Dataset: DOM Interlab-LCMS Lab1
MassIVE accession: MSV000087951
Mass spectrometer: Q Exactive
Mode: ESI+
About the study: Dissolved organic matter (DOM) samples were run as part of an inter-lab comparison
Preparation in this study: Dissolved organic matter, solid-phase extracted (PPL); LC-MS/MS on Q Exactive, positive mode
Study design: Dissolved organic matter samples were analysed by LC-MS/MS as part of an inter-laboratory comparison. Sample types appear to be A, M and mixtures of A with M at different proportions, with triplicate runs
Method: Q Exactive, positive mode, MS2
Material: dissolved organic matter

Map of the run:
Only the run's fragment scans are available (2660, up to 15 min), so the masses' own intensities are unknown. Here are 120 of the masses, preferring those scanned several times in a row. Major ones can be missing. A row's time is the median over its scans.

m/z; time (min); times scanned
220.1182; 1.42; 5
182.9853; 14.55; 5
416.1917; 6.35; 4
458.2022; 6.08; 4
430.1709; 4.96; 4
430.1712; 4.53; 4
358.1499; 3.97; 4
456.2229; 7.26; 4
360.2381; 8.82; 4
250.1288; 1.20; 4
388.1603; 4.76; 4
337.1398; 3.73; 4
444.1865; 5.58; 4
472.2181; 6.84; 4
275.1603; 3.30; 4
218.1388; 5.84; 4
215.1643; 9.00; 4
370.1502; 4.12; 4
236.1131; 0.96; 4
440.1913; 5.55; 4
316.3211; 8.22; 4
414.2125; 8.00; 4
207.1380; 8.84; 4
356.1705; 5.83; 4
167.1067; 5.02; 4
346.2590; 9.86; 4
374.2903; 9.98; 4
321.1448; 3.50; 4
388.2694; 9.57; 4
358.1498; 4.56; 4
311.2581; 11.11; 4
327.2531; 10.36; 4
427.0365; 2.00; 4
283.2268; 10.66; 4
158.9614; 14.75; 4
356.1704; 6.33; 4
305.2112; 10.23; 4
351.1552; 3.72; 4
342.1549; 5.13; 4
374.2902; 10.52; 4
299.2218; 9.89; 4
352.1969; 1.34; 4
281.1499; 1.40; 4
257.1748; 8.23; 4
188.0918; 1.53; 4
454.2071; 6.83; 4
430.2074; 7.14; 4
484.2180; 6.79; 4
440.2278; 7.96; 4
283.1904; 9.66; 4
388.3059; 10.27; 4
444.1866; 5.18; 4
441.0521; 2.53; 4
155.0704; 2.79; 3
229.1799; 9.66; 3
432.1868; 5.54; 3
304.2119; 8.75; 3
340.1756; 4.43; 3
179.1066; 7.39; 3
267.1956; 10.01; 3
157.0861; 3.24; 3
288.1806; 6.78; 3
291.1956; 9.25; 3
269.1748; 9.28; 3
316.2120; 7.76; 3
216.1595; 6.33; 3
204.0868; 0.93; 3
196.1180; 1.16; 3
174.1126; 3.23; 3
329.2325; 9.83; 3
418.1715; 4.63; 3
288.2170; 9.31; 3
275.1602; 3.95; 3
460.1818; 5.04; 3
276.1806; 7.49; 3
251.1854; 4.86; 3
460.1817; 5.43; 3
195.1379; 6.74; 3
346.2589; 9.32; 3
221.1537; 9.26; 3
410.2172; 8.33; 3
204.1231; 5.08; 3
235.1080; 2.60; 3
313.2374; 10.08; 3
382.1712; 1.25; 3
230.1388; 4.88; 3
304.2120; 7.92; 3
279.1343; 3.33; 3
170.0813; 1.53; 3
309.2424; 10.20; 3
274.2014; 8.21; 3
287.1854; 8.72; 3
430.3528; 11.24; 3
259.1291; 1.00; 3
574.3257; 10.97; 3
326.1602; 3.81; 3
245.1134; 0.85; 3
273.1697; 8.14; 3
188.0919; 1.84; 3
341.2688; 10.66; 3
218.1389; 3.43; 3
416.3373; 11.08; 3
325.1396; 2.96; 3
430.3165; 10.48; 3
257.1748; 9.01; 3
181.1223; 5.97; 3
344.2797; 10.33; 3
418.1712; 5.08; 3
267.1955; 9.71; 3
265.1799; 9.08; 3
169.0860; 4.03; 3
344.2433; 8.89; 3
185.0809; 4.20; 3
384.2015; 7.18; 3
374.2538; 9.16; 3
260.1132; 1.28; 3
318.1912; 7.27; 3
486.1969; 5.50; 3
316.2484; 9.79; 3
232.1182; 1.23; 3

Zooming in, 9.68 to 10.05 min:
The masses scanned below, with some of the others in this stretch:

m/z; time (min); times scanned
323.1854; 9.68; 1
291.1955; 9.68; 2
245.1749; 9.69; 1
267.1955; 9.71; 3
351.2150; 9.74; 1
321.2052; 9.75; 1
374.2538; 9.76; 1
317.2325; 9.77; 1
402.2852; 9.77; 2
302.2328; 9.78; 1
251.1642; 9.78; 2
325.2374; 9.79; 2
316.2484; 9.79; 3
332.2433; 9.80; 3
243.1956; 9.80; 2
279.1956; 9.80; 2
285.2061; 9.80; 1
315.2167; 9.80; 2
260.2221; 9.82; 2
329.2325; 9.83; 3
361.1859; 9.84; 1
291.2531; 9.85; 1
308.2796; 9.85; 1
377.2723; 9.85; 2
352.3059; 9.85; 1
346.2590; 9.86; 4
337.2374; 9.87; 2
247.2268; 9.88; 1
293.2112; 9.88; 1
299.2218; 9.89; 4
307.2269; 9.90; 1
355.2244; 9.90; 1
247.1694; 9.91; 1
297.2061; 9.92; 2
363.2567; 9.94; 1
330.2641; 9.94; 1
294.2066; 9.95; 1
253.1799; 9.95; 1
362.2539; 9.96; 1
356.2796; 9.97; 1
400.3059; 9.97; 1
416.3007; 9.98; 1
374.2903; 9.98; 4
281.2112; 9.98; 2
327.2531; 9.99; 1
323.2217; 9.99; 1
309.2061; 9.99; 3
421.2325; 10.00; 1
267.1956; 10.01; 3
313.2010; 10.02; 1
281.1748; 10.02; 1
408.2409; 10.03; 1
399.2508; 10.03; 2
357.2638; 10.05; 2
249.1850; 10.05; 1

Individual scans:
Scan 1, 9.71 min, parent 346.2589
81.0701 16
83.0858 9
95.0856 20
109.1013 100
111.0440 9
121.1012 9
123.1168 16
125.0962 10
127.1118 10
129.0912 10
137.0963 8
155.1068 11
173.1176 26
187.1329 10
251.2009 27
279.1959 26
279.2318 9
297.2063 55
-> Ion formula C18H36NO5+; adduct and structure open.
Annotated peaks:
  m/z 297.2063 C17H29O4+
  m/z 279.1959 C17H27O3+
  m/z 251.2009 C16H27O2+
  m/z 187.1329 C10H19O3+ loss of C8H17NO2
  m/z 173.1176 C9H17O3+ loss of C9H19NO2
  m/z 155.1068 C9H15O2+ loss of C9H21NO3
  m/z 137.0963 C9H13O+
  m/z 129.0912 C7H13O2+
  m/z 127.1118 C8H15O+
  m/z 125.0962 C8H13O+
  m/z 123.1168 C9H15+
  m/z 121.1012 C9H13+
  m/z 111.0440 C6H7O2+
  m/z 109.1013 C8H13+
  m/z 95.0856 C7H11+
  m/z 83.0858 C6H11+
  m/z 81.0701 C6H9+

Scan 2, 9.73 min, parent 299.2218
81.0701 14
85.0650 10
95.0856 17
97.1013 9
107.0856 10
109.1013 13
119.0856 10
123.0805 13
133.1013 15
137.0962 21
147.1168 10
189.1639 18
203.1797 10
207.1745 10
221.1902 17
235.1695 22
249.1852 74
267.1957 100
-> A weak lead: FA 16:2;O2 methyl ester, C17H30O4, [M+H]+.
Annotated peaks:
  m/z 267.1957 C16H27O3+ loss of CH4O
  m/z 249.1852 C16H25O2+
  m/z 235.1695 C15H23O2+
  m/z 221.1902 C15H25O+ loss of C2H6O3
  m/z 207.1745 C14H23O+ loss of C3H8O3
  m/z 203.1797 C15H23+
  m/z 189.1639 C14H21+
  m/z 147.1168 C11H15+
  m/z 137.0962 C9H13O+ loss of C8H18O3
  m/z 133.1013 C10H13+
  m/z 123.0805 C8H11O+ loss of C9H20O3
  m/z 119.0856 C9H11+
  m/z 109.1013 C8H13+ loss of C9H18O4
  m/z 107.0856 C8H11+ loss of C9H20O4
  m/z 97.1013 C7H13+
  m/z 95.0856 C7H11+
  m/z 85.0650 C5H9O+
  m/z 81.0701 C6H9+

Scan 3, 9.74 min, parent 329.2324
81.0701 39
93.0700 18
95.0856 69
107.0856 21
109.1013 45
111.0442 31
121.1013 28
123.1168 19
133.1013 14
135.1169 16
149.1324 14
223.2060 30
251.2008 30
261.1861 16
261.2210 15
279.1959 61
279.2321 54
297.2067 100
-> Ion C18H33O5+, likely [M+H]+ of C18H32O5; structure open.
Annotated peaks:
  m/z 297.2067 C17H29O4+ loss of CH4O
  m/z 279.1959 C17H27O3+
  m/z 261.1861 C17H25O2+
  m/z 251.2008 C16H27O2+ loss of C2H6O3
  m/z 223.2060 C15H27O+ loss of C3H6O4
  m/z 149.1324 C11H17+ loss of C7H16O5
  m/z 135.1169 C10H15+ loss of C8H18O5
  m/z 133.1013 C10H13+
  m/z 123.1168 C9H15+
  m/z 121.1013 C9H13+
  m/z 111.0442 C6H7O2+
  m/z 109.1013 C8H13+
  m/z 107.0856 C8H11+
  m/z 95.0856 C7H11+
  m/z 93.0700 C7H9+
  m/z 81.0701 C6H9+

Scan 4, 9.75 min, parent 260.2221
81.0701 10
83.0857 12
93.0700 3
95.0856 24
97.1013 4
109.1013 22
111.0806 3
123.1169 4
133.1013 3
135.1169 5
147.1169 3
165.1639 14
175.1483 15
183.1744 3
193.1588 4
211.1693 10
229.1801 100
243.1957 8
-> Ion C14H30NO3+, likely [M+NH4]+ of C14H26O3; structure open. Class: Fatty Acyls.
Annotated peaks:
  m/z 243.1957 C14H27O3+ loss of NH3
  m/z 229.1801 C13H25O3+ loss of CH5N
  m/z 211.1693 C13H23O2+
  m/z 193.1588 C13H21O+
  m/z 175.1483 C13H19+
  m/z 165.1639 C12H21+
  m/z 135.1169 C10H15+
  m/z 123.1169 C9H15+
  m/z 109.1013 C8H13+
  m/z 97.1013 C7H13+ loss of C7H17NO3
  m/z 95.0856 C7H11+
  m/z 83.0857 C6H11+ loss of C8H19NO3
  m/z 81.0701 C6H9+

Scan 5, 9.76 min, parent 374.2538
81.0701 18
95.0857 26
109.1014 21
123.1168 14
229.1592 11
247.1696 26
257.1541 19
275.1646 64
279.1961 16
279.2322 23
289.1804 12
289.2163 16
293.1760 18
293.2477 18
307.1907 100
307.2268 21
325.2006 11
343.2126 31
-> Ion C19H36NO6+, likely [M+NH4]+ of C19H32O6; structure open.
Annotated peaks:
  m/z 343.2126 C18H31O6+ loss of CH5N
  m/z 325.2006 C18H29O5+
  m/z 307.1907 C18H27O4+
  m/z 293.1760 C17H25O4+
  m/z 289.1804 C18H25O3+
  m/z 279.2322 C18H31O2+ loss of CH5NO4
  m/z 279.1961 C17H27O3+
  m/z 275.1646 C17H23O3+
  m/z 257.1541 C17H21O2+
  m/z 247.1696 C16H23O2+
  m/z 229.1592 C16H21O+
  m/z 123.1168 C9H15+
  m/z 109.1014 C8H13+
  m/z 95.0857 C7H11+
  m/z 81.0701 C6H9+

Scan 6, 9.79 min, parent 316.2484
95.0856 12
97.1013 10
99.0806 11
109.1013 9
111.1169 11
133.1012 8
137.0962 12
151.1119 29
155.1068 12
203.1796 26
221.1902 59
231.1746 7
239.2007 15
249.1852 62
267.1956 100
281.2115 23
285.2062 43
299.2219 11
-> Ion formula C17H34NO4+; adduct and structure open.
Annotated peaks:
  m/z 299.2219 C17H31O4+ loss of NH3
  m/z 285.2062 C16H29O4+ loss of CH5N
  m/z 281.2115 C17H29O3+ loss of H2O + NH3
  m/z 267.1956 C16H27O3+
  m/z 249.1852 C16H25O2+
  m/z 239.2007 C15H27O2+ loss of C2H7NO2
  m/z 231.1746 C16H23O+
  m/z 221.1902 C15H25O+
  m/z 203.1796 C15H23+
  m/z 155.1068 C9H15O2+ loss of C8H19NO2
  m/z 151.1119 C10H15O+
  m/z 137.0962 C9H13O+
  m/z 133.1012 C10H13+
  m/z 111.1169 C8H15+
  m/z 109.1013 C8H13+
  m/z 99.0806 C6H11O+
  m/z 97.1013 C7H13+
  m/z 95.0856 C7H11+

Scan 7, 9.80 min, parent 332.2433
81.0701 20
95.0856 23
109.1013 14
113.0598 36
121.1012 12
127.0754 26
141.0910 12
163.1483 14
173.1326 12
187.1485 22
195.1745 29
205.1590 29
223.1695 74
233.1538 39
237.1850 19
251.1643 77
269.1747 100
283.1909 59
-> Ion formula C17H34NO5+; adduct and structure open.
Annotated peaks:
  m/z 283.1909 C16H27O4+
  m/z 269.1747 C15H25O4+
  m/z 251.1643 C15H23O3+
  m/z 237.1850 C15H25O2+
  m/z 233.1538 C15H21O2+
  m/z 223.1695 C14H23O2+
  m/z 205.1590 C14H21O+
  m/z 195.1745 C13H23O+ loss of C4H11NO4
  m/z 187.1485 C14H19+
  m/z 173.1326 C13H17+
  m/z 163.1483 C12H19+
  m/z 141.0910 C8H13O2+ loss of C9H21NO3
  m/z 127.0754 C7H11O2+
  m/z 121.1012 C9H13+
  m/z 113.0598 C6H9O2+
  m/z 109.1013 C8H13+
  m/z 95.0856 C7H11+
  m/z 81.0701 C6H9+

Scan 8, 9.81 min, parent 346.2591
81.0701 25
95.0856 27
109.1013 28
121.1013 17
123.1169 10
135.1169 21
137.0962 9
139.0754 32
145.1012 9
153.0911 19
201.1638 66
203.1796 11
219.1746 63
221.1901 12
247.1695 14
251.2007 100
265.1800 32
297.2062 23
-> Comes out with scan 3, and the two masses fit one molecule, C18H32O5, as [M+H]+ there and [M+NH4]+ here. So this ion is probably C18H36NO5+.
Annotated peaks:
  m/z 297.2062 C17H29O4+
  m/z 265.1800 C16H25O3+
  m/z 251.2007 C16H27O2+
  m/z 247.1695 C16H23O2+
  m/z 221.1901 C15H25O+
  m/z 219.1746 C15H23O+
  m/z 203.1796 C15H23+
  m/z 201.1638 C15H21+
  m/z 153.0911 C9H13O2+
  m/z 145.1012 C11H13+
  m/z 139.0754 C8H11O2+
  m/z 137.0962 C9H13O+
  m/z 135.1169 C10H15+
  m/z 123.1169 C9H15+
  m/z 121.1013 C9H13+
  m/z 109.1013 C8H13+
  m/z 95.0856 C7H11+
  m/z 81.0701 C6H9+

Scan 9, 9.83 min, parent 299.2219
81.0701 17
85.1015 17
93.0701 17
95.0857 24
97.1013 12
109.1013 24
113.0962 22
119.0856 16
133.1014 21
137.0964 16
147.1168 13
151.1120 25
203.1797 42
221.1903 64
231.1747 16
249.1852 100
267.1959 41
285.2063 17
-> A weak lead: FA 16:2;O2 methyl ester, C17H30O4, [M+H]+.
Annotated peaks:
  m/z 285.2063 C16H29O4+ loss of CH2
  m/z 267.1959 C16H27O3+ loss of CH4O
  m/z 249.1852 C16H25O2+
  m/z 231.1747 C16H23O+
  m/z 221.1903 C15H25O+ loss of C2H6O3
  m/z 203.1797 C15H23+
  m/z 151.1120 C10H15O+ loss of C7H16O3
  m/z 147.1168 C11H15+
  m/z 137.0964 C9H13O+ loss of C8H18O3
  m/z 133.1014 C10H13+
  m/z 119.0856 C9H11+
  m/z 113.0962 C7H13O+ loss of C10H18O3
  m/z 109.1013 C8H13+ loss of C9H18O4
  m/z 97.1013 C7H13+
  m/z 95.0857 C7H11+
  m/z 93.0701 C7H9+
  m/z 85.1015 C6H13+
  m/z 81.0701 C6H9+

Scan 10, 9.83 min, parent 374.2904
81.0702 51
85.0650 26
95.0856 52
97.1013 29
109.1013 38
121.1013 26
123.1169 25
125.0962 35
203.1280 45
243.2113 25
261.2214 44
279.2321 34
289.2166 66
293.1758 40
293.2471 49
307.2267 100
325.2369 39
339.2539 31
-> Ion C20H40NO5+, likely [M+NH4]+ of C20H36O5; structure open.
Annotated peaks:
  m/z 339.2539 C20H35O4+ loss of H2O + NH3
  m/z 325.2369 C19H33O4+
  m/z 307.2267 C19H31O3+
  m/z 293.2471 C19H33O2+
  m/z 289.2166 C19H29O2+
  m/z 279.2321 C18H31O2+
  m/z 261.2214 C18H29O+
  m/z 243.2113 C18H27+
  m/z 203.1280 C10H19O4+ loss of C10H21NO
  m/z 125.0962 C8H13O+
  m/z 123.1169 C9H15+
  m/z 121.1013 C9H13+
  m/z 109.1013 C8H13+
  m/z 97.1013 C7H13+
  m/z 95.0856 C7H11+
  m/z 85.0650 C5H9O+
  m/z 81.0702 C6H9+

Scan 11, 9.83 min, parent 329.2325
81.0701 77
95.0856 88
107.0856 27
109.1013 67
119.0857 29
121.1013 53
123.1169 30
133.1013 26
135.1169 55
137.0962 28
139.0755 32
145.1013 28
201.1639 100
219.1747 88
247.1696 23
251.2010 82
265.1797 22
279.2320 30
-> Ion C18H33O5+, likely [M+H]+ of C18H32O5; structure open.
Annotated peaks:
  m/z 265.1797 C16H25O3+
  m/z 251.2010 C16H27O2+ loss of C2H6O3
  m/z 247.1696 C16H23O2+
  m/z 219.1747 C15H23O+
  m/z 201.1639 C15H21+
  m/z 145.1013 C11H13+
  m/z 139.0755 C8H11O2+ loss of C10H22O3
  m/z 137.0962 C9H13O+ loss of C9H20O4
  m/z 135.1169 C10H15+ loss of C8H18O5
  m/z 133.1013 C10H13+
  m/z 123.1169 C9H15+
  m/z 121.1013 C9H13+
  m/z 119.0857 C9H11+
  m/z 109.1013 C8H13+
  m/z 107.0856 C8H11+
  m/z 95.0856 C7H11+
  m/z 81.0701 C6H9+

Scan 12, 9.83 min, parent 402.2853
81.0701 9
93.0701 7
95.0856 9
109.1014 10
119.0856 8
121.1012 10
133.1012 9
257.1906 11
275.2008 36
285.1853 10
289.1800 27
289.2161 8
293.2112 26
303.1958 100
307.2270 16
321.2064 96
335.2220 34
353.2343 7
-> Ion C21H40NO6+, likely [M+NH4]+ of C21H36O6; structure open.
Annotated peaks:
  m/z 335.2220 C20H31O4+
  m/z 321.2064 C19H29O4+
  m/z 307.2270 C19H31O3+
  m/z 303.1958 C19H27O3+
  m/z 293.2112 C18H29O3+
  m/z 289.2161 C19H29O2+
  m/z 289.1800 C18H25O3+
  m/z 285.1853 C19H25O2+
  m/z 275.2008 C18H27O2+
  m/z 257.1906 C18H25O+
  m/z 133.1012 C10H13+
  m/z 121.1012 C9H13+
  m/z 119.0856 C9H11+
  m/z 109.1014 C8H13+
  m/z 95.0856 C7H11+
  m/z 93.0701 C7H9+
  m/z 81.0701 C6H9+

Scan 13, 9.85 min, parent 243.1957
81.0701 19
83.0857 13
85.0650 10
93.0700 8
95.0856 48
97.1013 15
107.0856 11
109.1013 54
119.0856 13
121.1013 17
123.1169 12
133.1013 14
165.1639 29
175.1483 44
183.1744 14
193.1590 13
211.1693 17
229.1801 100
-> Elutes with scan 4, and together they fit one molecule, C14H26O3, as [M+NH4]+ there and [M+H]+ here. So this ion is probably C14H27O3+.
Annotated peaks:
  m/z 229.1801 C13H25O3+ loss of CH2
  m/z 211.1693 C13H23O2+ loss of CH4O
  m/z 193.1590 C13H21O+
  m/z 183.1744 C12H23O+ loss of C2H4O2
  m/z 175.1483 C13H19+
  m/z 165.1639 C12H21+ loss of C2H6O3
  m/z 133.1013 C10H13+
  m/z 123.1169 C9H15+ loss of C5H12O3
  m/z 121.1013 C9H13+
  m/z 119.0856 C9H11+
  m/z 109.1013 C8H13+ loss of C6H14O3
  m/z 107.0856 C8H11+
  m/z 97.1013 C7H13+ loss of C7H14O3
  m/z 95.0856 C7H11+ loss of C7H16O3
  m/z 93.0700 C7H9+
  m/z 85.0650 C5H9O+ loss of C9H18O2
  m/z 83.0857 C6H11+ loss of C8H16O3
  m/z 81.0701 C6H9+ loss of C8H18O3

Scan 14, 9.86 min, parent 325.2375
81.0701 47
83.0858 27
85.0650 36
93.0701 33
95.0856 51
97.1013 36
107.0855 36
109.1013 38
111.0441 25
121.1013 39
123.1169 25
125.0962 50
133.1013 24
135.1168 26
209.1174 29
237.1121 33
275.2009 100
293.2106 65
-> Ion formula C19H33O4+; adduct and structure open.
Annotated peaks:
  m/z 293.2106 C18H29O3+ loss of CH4O
  m/z 275.2009 C18H27O2+
  m/z 209.1174 C12H17O3+ loss of C7H16O
  m/z 135.1168 C10H15+ loss of C9H18O4
  m/z 133.1013 C10H13+ loss of C9H20O4
  m/z 125.0962 C8H13O+
  m/z 123.1169 C9H15+
  m/z 121.1013 C9H13+
  m/z 111.0441 C6H7O2+
  m/z 109.1013 C8H13+
  m/z 107.0855 C8H11+
  m/z 97.1013 C7H13+
  m/z 95.0856 C7H11+
  m/z 93.0701 C7H9+
  m/z 85.0650 C5H9O+
  m/z 83.0858 C6H11+
  m/z 81.0701 C6H9+

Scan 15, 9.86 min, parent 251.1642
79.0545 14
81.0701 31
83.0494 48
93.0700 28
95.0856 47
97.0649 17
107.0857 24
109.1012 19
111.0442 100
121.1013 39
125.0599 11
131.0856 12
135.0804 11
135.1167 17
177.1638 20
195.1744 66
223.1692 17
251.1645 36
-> Ion formula C15H23O3+; adduct and structure open.
Annotated peaks:
  m/z 251.1645 C15H23O3+ precursor
  m/z 223.1692 C14H23O2+ loss of CO
  m/z 195.1744 C13H23O+ loss of C2O2
  m/z 177.1638 C13H21+ loss of C2H2O3
  m/z 135.1167 C10H15+ loss of C5H8O3
  m/z 135.0804 C9H11O+ loss of C6H12O2
  m/z 131.0856 C10H11+ loss of C5H12O3
  m/z 125.0599 C7H9O2+ loss of C8H14O
  m/z 121.1013 C9H13+ loss of C6H10O3
  m/z 111.0442 C6H7O2+ loss of C9H16O
  m/z 109.1012 C8H13+ loss of C7H10O3
  m/z 107.0857 C8H11+ loss of C7H12O3
  m/z 97.0649 C6H9O+ loss of C9H14O2
  m/z 95.0856 C7H11+ loss of C8H12O3
  m/z 93.0700 C7H9+ loss of C8H14O3
  m/z 83.0494 C5H7O+ loss of C10H16O2
  m/z 81.0701 C6H9+ loss of C9H14O3
  m/z 79.0545 C6H7+ loss of C9H16O3

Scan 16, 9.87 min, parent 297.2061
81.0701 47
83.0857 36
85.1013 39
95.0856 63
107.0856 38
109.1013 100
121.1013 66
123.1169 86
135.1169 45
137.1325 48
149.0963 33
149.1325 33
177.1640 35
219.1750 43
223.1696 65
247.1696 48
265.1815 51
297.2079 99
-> Ion formula probably C17H29O4+.
Annotated peaks:
  m/z 297.2079 C17H29O4+ precursor
  m/z 247.1696 C16H23O2+
  m/z 223.1696 C14H23O2+ loss of C3H6O2
  m/z 219.1750 C15H23O+ loss of C2H6O3
  m/z 177.1640 C13H21+ loss of C4H8O4
  m/z 149.1325 C11H17+ loss of C6H12O4
  m/z 149.0963 C10H13O+ loss of C7H16O3
  m/z 137.1325 C10H17+ loss of C7H12O4
  m/z 135.1169 C10H15+ loss of C7H14O4
  m/z 123.1169 C9H15+ loss of C8H14O4
  m/z 121.1013 C9H13+ loss of C8H16O4
  m/z 109.1013 C8H13+ loss of C9H16O4
  m/z 107.0856 C8H11+ loss of C9H18O4
  m/z 95.0856 C7H11+
  m/z 85.1013 C6H13+
  m/z 83.0857 C6H11+
  m/z 81.0701 C6H9+

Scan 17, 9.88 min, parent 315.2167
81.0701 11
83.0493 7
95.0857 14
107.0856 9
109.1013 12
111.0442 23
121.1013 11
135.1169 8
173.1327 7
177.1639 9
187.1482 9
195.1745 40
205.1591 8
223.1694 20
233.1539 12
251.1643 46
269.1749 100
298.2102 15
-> Ion C17H31O5+, likely [M+H]+ of C17H30O5; structure open.
Annotated peaks:
  m/z 269.1749 C15H25O4+ loss of C2H6O
  m/z 251.1643 C15H23O3+
  m/z 233.1539 C15H21O2+
  m/z 223.1694 C14H23O2+ loss of C3H8O3
  m/z 205.1591 C14H21O+
  m/z 195.1745 C13H23O+ loss of C4H8O4
  m/z 187.1482 C14H19+
  m/z 177.1639 C13H21+ loss of C4H10O5
  m/z 173.1327 C13H17+
  m/z 135.1169 C10H15+ loss of C7H16O5
  m/z 121.1013 C9H13+ loss of C8H18O5
  m/z 111.0442 C6H7O2+
  m/z 109.1013 C8H13+
  m/z 107.0856 C8H11+
  m/z 95.0857 C7H11+
  m/z 83.0493 C5H7O+
  m/z 81.0701 C6H9+

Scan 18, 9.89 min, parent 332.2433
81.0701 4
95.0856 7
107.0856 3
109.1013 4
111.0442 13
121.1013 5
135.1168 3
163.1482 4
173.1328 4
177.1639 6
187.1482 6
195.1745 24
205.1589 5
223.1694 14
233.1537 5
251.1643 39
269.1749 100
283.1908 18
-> Appears at about the same time as scan 17, and the two masses fit one molecule, C17H30O5, as [M+H]+ there and [M+NH4]+ here. That would make the ion C17H34NO5+.
Annotated peaks:
  m/z 283.1908 C16H27O4+
  m/z 269.1749 C15H25O4+
  m/z 251.1643 C15H23O3+
  m/z 233.1537 C15H21O2+
  m/z 223.1694 C14H23O2+
  m/z 205.1589 C14H21O+
  m/z 195.1745 C13H23O+ loss of C4H11NO4
  m/z 187.1482 C14H19+
  m/z 177.1639 C13H21+
  m/z 121.1013 C9H13+
  m/z 111.0442 C6H7O2+
  m/z 95.0856 C7H11+
  m/z 81.0701 C6H9+

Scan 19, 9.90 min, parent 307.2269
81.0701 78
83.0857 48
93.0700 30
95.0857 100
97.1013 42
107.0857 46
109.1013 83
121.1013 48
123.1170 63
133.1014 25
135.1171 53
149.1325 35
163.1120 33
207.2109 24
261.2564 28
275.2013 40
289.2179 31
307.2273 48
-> Ion formula C19H31O3+; adduct and structure open. This scan alone may not settle the call.
Annotated peaks:
  m/z 307.2273 C19H31O3+ precursor
  m/z 275.2013 C18H27O2+ loss of CH4O
  m/z 207.2109 C15H27+ loss of C4H4O3
  m/z 163.1120 C11H15O+ loss of C8H16O2
  m/z 149.1325 C11H17+ loss of C8H14O3
  m/z 135.1171 C10H15+ loss of C9H16O3
  m/z 133.1014 C10H13+ loss of C9H18O3
  m/z 123.1170 C9H15+ loss of C10H16O3
  m/z 121.1013 C9H13+ loss of C10H18O3
  m/z 109.1013 C8H13+ loss of C11H18O3
  m/z 107.0857 C8H11+
  m/z 97.1013 C7H13+
  m/z 95.0857 C7H11+
  m/z 93.0700 C7H9+
  m/z 83.0857 C6H11+
  m/z 81.0701 C6H9+

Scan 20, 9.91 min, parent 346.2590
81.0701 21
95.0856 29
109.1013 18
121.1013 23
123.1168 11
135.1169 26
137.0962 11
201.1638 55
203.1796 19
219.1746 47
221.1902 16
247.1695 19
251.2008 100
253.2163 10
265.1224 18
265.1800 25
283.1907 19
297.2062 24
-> Elutes with scan 3, and together they fit one molecule, C18H32O5, as [M+H]+ there and [M+NH4]+ here. That would make the ion C18H36NO5+.
Annotated peaks:
  m/z 297.2062 C17H29O4+
  m/z 283.1907 C16H27O4+
  m/z 265.1800 C16H25O3+
  m/z 253.2163 C16H29O2+ loss of C2H7NO3
  m/z 251.2008 C16H27O2+
  m/z 247.1695 C16H23O2+
  m/z 221.1902 C15H25O+
  m/z 219.1746 C15H23O+
  m/z 203.1796 C15H23+
  m/z 201.1638 C15H21+
  m/z 137.0962 C9H13O+
  m/z 135.1169 C10H15+
  m/z 123.1168 C9H15+
  m/z 121.1013 C9H13+
  m/z 109.1013 C8H13+
  m/z 95.0856 C7H11+
  m/z 81.0701 C6H9+

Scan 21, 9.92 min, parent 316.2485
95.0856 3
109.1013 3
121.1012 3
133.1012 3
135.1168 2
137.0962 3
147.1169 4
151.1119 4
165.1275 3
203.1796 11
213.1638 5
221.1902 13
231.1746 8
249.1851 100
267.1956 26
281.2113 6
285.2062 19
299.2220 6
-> Ion formula C17H34NO4+; adduct and structure open.
Annotated peaks:
  m/z 299.2220 C17H31O4+ loss of NH3
  m/z 285.2062 C16H29O4+ loss of CH5N
  m/z 281.2113 C17H29O3+ loss of H2O + NH3
  m/z 267.1956 C16H27O3+
  m/z 249.1851 C16H25O2+
  m/z 231.1746 C16H23O+
  m/z 221.1902 C15H25O+
  m/z 213.1638 C16H21+
  m/z 203.1796 C15H23+
  m/z 147.1169 C11H15+

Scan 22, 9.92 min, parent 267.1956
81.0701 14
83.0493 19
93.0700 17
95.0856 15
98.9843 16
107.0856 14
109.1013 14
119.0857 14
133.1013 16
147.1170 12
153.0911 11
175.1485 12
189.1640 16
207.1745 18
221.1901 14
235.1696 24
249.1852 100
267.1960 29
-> Ion formula C16H27O3+; adduct and structure open. May be an in-source fragment.
Annotated peaks:
  m/z 267.1960 C16H27O3+ precursor
  m/z 249.1852 C16H25O2+ loss of H2O
  m/z 235.1696 C15H23O2+ loss of CH4O
  m/z 221.1901 C15H25O+ loss of CH2O2
  m/z 207.1745 C14H23O+ loss of C2H4O2
  m/z 189.1640 C14H21+ loss of C2H6O3
  m/z 175.1485 C13H19+ loss of C3H8O3
  m/z 153.0911 C9H13O2+ loss of C7H14O
  m/z 147.1170 C11H15+ loss of C5H12O3
  m/z 133.1013 C10H13+ loss of C6H14O3
  m/z 119.0857 C9H11+ loss of C7H16O3
  m/z 109.1013 C8H13+ loss of C8H14O3
  m/z 107.0856 C8H11+ loss of C8H16O3
  m/z 95.0856 C7H11+ loss of C9H16O3
  m/z 93.0700 C7H9+ loss of C9H18O3
  m/z 83.0493 C5H7O+ loss of C11H20O2
  m/z 81.0701 C6H9+ loss of C10H18O3

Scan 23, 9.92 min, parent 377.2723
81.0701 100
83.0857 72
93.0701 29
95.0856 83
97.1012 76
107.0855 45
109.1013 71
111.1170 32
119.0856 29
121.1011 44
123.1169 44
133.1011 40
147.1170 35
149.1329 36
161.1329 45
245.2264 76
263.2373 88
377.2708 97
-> Level 4: C20H40O4S | [M+H]+.
Annotated peaks:
  m/z 377.2708 C20H41O4S+ precursor
  m/z 263.2373 C18H31O+
  m/z 245.2264 C18H29+
  m/z 161.1329 C12H17+
  m/z 149.1329 C11H17+
  m/z 147.1170 C11H15+
  m/z 133.1011 C10H13+
  m/z 123.1169 C9H15+
  m/z 121.1011 C9H13+
  m/z 119.0856 C9H11+
  m/z 111.1170 C8H15+
  m/z 109.1013 C8H13+
  m/z 107.0855 C8H11+
  m/z 97.1012 C7H13+
  m/z 95.0856 C7H11+
  m/z 93.0701 C7H9+
  m/z 83.0857 C6H11+
  m/z 81.0701 C6H9+

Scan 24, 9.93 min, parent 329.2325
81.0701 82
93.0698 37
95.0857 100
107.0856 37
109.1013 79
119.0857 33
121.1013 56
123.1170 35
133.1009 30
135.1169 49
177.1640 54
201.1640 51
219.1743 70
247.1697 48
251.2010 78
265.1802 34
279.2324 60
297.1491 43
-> Ion formula C18H33O5+; adduct and structure open.
Annotated peaks:
  m/z 265.1802 C16H25O3+
  m/z 251.2010 C16H27O2+ loss of C2H6O3
  m/z 247.1697 C16H23O2+
  m/z 219.1743 C15H23O+
  m/z 201.1640 C15H21+
  m/z 177.1640 C13H21+ loss of C5H12O5
  m/z 135.1169 C10H15+ loss of C8H18O5
  m/z 133.1009 C10H13+
  m/z 123.1170 C9H15+
  m/z 121.1013 C9H13+
  m/z 119.0857 C9H11+
  m/z 109.1013 C8H13+
  m/z 107.0856 C8H11+
  m/z 95.0857 C7H11+
  m/z 93.0698 C7H9+
  m/z 81.0701 C6H9+

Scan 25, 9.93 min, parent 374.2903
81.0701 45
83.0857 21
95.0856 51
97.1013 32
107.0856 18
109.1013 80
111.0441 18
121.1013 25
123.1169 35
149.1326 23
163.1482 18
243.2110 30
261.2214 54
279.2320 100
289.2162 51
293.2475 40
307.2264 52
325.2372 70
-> Ion formula C20H40NO5+; adduct and structure open.
Annotated peaks:
  m/z 325.2372 C19H33O4+
  m/z 307.2264 C19H31O3+
  m/z 293.2475 C19H33O2+
  m/z 289.2162 C19H29O2+
  m/z 279.2320 C18H31O2+
  m/z 261.2214 C18H29O+
  m/z 243.2110 C18H27+
  m/z 163.1482 C12H19+
  m/z 149.1326 C11H17+
  m/z 123.1169 C9H15+
  m/z 121.1013 C9H13+
  m/z 111.0441 C6H7O2+
  m/z 109.1013 C8H13+
  m/z 107.0856 C8H11+
  m/z 97.1013 C7H13+
  m/z 95.0856 C7H11+
  m/z 83.0857 C6H11+
  m/z 81.0701 C6H9+

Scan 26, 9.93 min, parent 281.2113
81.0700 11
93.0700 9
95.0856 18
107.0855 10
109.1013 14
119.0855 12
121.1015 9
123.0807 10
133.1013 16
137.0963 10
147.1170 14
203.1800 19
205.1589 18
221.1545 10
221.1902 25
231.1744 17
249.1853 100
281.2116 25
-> Ion formula C17H29O3+; adduct and structure open.
Annotated peaks:
  m/z 281.2116 C17H29O3+ precursor
  m/z 249.1853 C16H25O2+ loss of CH4O
  m/z 231.1744 C16H23O+
  m/z 221.1902 C15H25O+ loss of C2H4O2
  m/z 221.1545 C14H21O2+ loss of C3H8O
  m/z 205.1589 C14H21O+ loss of C3H8O2
  m/z 203.1800 C15H23+ loss of C2H6O3
  m/z 147.1170 C11H15+ loss of C6H14O3
  m/z 137.0963 C9H13O+ loss of C8H16O2
  m/z 133.1013 C10H13+ loss of C7H16O3
  m/z 123.0807 C8H11O+ loss of C9H18O2
  m/z 121.1015 C9H13+ loss of C8H16O3
  m/z 119.0855 C9H11+ loss of C8H18O3
  m/z 109.1013 C8H13+ loss of C9H16O3
  m/z 107.0855 C8H11+ loss of C9H18O3
  m/z 95.0856 C7H11+ loss of C10H18O3
  m/z 93.0700 C7H9+ loss of C10H20O3
  m/z 81.0700 C6H9+

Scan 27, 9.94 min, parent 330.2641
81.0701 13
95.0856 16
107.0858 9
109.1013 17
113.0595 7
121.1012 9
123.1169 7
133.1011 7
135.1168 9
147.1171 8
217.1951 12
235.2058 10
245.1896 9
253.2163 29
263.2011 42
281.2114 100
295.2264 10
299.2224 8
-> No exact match. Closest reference: Nephrosteranic acid, CCCCCCCCCCCC1OC(=O)C(C)C1C(=O)O ([M+NH4]+ 316.2482), shifted by +14.0157 (+CH2). So [M+NH4]+ of C18H32O4. The scaffold is a hypothesis.
Annotated peaks:
  m/z 299.2224 C17H31O4+ loss of CH5N
  m/z 295.2264 C18H31O3+ loss of H2O + NH3
  m/z 281.2114 C17H29O3+
  m/z 263.2011 C17H27O2+
  m/z 253.2163 C16H29O2+ loss of C2H7NO2
  m/z 245.1896 C17H25O+
  m/z 235.2058 C16H27O+
  m/z 217.1951 C16H25+
  m/z 147.1171 C11H15+
  m/z 135.1168 C10H15+
  m/z 133.1011 C10H13+
  m/z 123.1169 C9H15+
  m/z 121.1012 C9H13+
  m/z 109.1013 C8H13+
  m/z 107.0858 C8H11+
  m/z 95.0856 C7H11+
  m/z 81.0701 C6H9+

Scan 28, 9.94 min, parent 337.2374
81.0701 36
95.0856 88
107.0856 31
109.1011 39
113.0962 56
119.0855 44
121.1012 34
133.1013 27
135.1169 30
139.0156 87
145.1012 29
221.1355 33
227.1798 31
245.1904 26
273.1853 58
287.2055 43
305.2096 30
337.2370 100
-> Ion formula C20H33O4+; adduct and structure open.
Annotated peaks:
  m/z 337.2370 C20H33O4+ precursor
  m/z 273.1853 C18H25O2+
  m/z 245.1904 C17H25O+ loss of C3H8O3
  m/z 227.1798 C17H23+
  m/z 145.1012 C11H13+ loss of C9H20O4
  m/z 135.1169 C10H15+
  m/z 133.1013 C10H13+
  m/z 121.1012 C9H13+
  m/z 119.0855 C9H11+
  m/z 113.0962 C7H13O+
  m/z 109.1011 C8H13+
  m/z 107.0856 C8H11+
  m/z 95.0856 C7H11+
  m/z 81.0701 C6H9+

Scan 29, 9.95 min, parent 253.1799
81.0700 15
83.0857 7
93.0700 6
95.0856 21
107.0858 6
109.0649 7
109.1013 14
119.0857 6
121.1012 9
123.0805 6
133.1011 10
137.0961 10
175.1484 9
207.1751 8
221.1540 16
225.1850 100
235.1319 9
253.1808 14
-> Ion formula C15H25O3+; adduct and structure open.
Annotated peaks:
  m/z 253.1808 C15H25O3+ precursor
  m/z 225.1850 C14H25O2+ loss of CO
  m/z 221.1540 C14H21O2+ loss of CH4O
  m/z 207.1751 C14H23O+ loss of CH2O2
  m/z 175.1484 C13H19+ loss of C2H6O3
  m/z 137.0961 C9H13O+ loss of C6H12O2
  m/z 133.1011 C10H13+ loss of C5H12O3
  m/z 123.0805 C8H11O+ loss of C7H14O2
  m/z 121.1012 C9H13+ loss of C6H12O3
  m/z 119.0857 C9H11+ loss of C6H14O3
  m/z 109.1013 C8H13+ loss of C7H12O3
  m/z 109.0649 C7H9O+ loss of C8H16O2
  m/z 107.0858 C8H11+ loss of C7H14O3
  m/z 95.0856 C7H11+ loss of C8H14O3
  m/z 93.0700 C7H9+ loss of C8H16O3
  m/z 83.0857 C6H11+ loss of C9H14O3
  m/z 81.0700 C6H9+ loss of C9H16O3

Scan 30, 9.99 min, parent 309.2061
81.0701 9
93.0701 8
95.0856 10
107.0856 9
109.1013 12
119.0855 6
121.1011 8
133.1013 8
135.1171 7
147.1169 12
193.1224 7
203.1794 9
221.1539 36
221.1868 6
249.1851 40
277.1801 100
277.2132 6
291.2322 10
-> Ion C18H29O4+, likely [M+H]+ of C18H28O4; structure open.
Annotated peaks:
  m/z 277.1801 C17H25O3+ loss of CH4O
  m/z 249.1851 C16H25O2+ loss of C2H4O2
  m/z 221.1539 C14H21O2+ loss of C4H8O2
  m/z 203.1794 C15H23+ loss of C3H6O4
  m/z 193.1224 C12H17O2+ loss of C6H12O2
  m/z 147.1169 C11H15+ loss of C7H14O4
  m/z 135.1171 C10H15+ loss of C8H14O4
  m/z 133.1013 C10H13+ loss of C8H16O4
  m/z 121.1011 C9H13+ loss of C9H16O4
  m/z 119.0855 C9H11+ loss of C9H18O4
  m/z 109.1013 C8H13+
  m/z 107.0856 C8H11+
  m/z 95.0856 C7H11+
  m/z 93.0701 C7H9+
  m/z 81.0701 C6H9+

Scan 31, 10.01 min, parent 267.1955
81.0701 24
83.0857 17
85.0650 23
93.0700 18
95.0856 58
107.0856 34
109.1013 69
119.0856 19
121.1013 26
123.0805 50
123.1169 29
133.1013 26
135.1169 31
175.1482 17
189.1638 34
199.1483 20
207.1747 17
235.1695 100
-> Ion formula C16H27O3+; adduct and structure open. May be an in-source fragment.
Annotated peaks:
  m/z 235.1695 C15H23O2+ loss of CH4O
  m/z 207.1747 C14H23O+ loss of C2H4O2
  m/z 199.1483 C15H19+
  m/z 189.1638 C14H21+ loss of C2H6O3
  m/z 175.1482 C13H19+ loss of C3H8O3
  m/z 135.1169 C10H15+ loss of C6H12O3
  m/z 133.1013 C10H13+ loss of C6H14O3
  m/z 123.1169 C9H15+ loss of C7H12O3
  m/z 123.0805 C8H11O+ loss of C8H16O2
  m/z 121.1013 C9H13+ loss of C7H14O3
  m/z 119.0856 C9H11+ loss of C7H16O3
  m/z 109.1013 C8H13+ loss of C8H14O3
  m/z 107.0856 C8H11+ loss of C8H16O3
  m/z 95.0856 C7H11+ loss of C9H16O3
  m/z 93.0700 C7H9+ loss of C9H18O3
  m/z 85.0650 C5H9O+ loss of C11H18O2
  m/z 83.0857 C6H11+ loss of C10H16O3
  m/z 81.0701 C6H9+ loss of C10H18O3

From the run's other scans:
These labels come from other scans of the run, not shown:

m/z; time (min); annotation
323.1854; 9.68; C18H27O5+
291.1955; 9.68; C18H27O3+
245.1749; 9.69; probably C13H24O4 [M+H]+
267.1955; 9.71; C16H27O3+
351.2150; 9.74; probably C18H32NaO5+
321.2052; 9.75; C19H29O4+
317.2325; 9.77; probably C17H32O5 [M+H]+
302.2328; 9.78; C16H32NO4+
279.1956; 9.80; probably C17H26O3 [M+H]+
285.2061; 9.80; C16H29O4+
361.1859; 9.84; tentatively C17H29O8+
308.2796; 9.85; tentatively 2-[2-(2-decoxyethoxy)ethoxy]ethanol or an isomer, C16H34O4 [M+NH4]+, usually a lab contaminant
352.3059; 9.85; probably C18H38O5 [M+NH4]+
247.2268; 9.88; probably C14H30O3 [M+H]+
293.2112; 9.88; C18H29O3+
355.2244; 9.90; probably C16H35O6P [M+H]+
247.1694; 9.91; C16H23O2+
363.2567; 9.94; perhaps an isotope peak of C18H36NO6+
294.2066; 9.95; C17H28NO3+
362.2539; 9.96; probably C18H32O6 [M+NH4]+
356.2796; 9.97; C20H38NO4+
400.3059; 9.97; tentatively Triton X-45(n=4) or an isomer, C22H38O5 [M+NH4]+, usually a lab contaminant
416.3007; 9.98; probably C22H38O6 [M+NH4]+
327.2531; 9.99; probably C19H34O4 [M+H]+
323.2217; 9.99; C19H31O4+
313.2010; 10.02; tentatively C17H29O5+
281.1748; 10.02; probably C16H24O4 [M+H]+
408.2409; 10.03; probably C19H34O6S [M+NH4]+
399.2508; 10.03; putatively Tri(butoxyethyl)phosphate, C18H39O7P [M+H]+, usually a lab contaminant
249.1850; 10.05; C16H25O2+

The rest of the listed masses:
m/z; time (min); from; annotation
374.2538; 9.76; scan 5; probably C19H32O6 [M+NH4]+
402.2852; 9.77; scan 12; probably C21H36O6 [M+NH4]+
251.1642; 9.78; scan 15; C15H23O3+
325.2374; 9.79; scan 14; C19H33O4+
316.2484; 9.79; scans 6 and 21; C17H34NO4+
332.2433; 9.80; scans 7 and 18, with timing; probably [M+NH4]+ of the molecule that gives 315.2167 (C17H30O5)
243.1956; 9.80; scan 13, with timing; probably [M+H]+ of the molecule that gives 260.2221 (C14H26O3)
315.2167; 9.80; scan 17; probably C17H30O5 [M+H]+
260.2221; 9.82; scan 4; probably C14H26O3 [M+NH4]+
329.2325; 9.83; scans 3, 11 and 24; probably C18H32O5 [M+H]+
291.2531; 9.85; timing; probably [M+H]+ of the molecule that gives 308.2796 (tentatively 2-[2-(2-decoxyethoxy)ethoxy]ethanol or an isomer), usually a lab contaminant
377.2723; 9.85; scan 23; probably C20H40O4S [M+H]+
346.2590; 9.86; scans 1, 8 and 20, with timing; probably [M+NH4]+ of the molecule that gives 329.2325 (C18H32O5)
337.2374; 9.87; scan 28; C20H33O4+
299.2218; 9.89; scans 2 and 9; tentatively FA 16:2;O2 methyl ester, C17H30O4 [M+H]+
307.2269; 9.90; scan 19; probably C19H31O3+
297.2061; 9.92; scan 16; tentatively C17H29O4+
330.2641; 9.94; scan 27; probably C18H32O4 [M+NH4]+
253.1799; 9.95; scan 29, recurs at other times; C15H25O3+ (perhaps background, or a peak's tail)
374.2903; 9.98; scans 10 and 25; probably C20H36O5 [M+NH4]+
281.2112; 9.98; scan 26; C17H29O3+
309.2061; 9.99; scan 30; probably C18H28O4 [M+H]+
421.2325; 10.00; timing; probably [M+Na]+ of the molecule that gives 399.2508 (putatively Tri(butoxyethyl)phosphate), usually a lab contaminant
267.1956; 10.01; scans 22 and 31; C16H27O3+
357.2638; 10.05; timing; probably [M+H]+ of the molecule that gives 374.2903 (C20H36O5)

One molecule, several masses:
- At 9.80 min, 2 masses probably come from one molecule, C17H30O5: 315.2167 [M+H]+ and 332.2433 [M+NH4]+.
- At 9.82 min, 2 masses probably come from one molecule, C14H26O3: 260.2221 [M+NH4]+ and 243.1956 [M+H]+.
- At 9.83 min, 2 masses probably come from one molecule, C18H32O5: 329.2325 [M+H]+ and 346.2590 [M+NH4]+.
- At 9.85 min, 2 masses probably come from one molecule, tentatively 2-[2-(2-decoxyethoxy)ethoxy]ethanol or an isomer (C16H34O4), usually a lab contaminant: 308.2796 [M+NH4]+ and 291.2531 [M+H]+.
- At 9.98 min, 2 masses probably come from one molecule, C20H36O5: 374.2903 [M+NH4]+ and 357.2638 [M+H]+.
- At 10.03 min, 2 masses probably come from one molecule, putatively Tri(butoxyethyl)phosphate (C18H39O7P), usually a lab contaminant: 399.2508 [M+H]+ and 421.2325 [M+Na]+.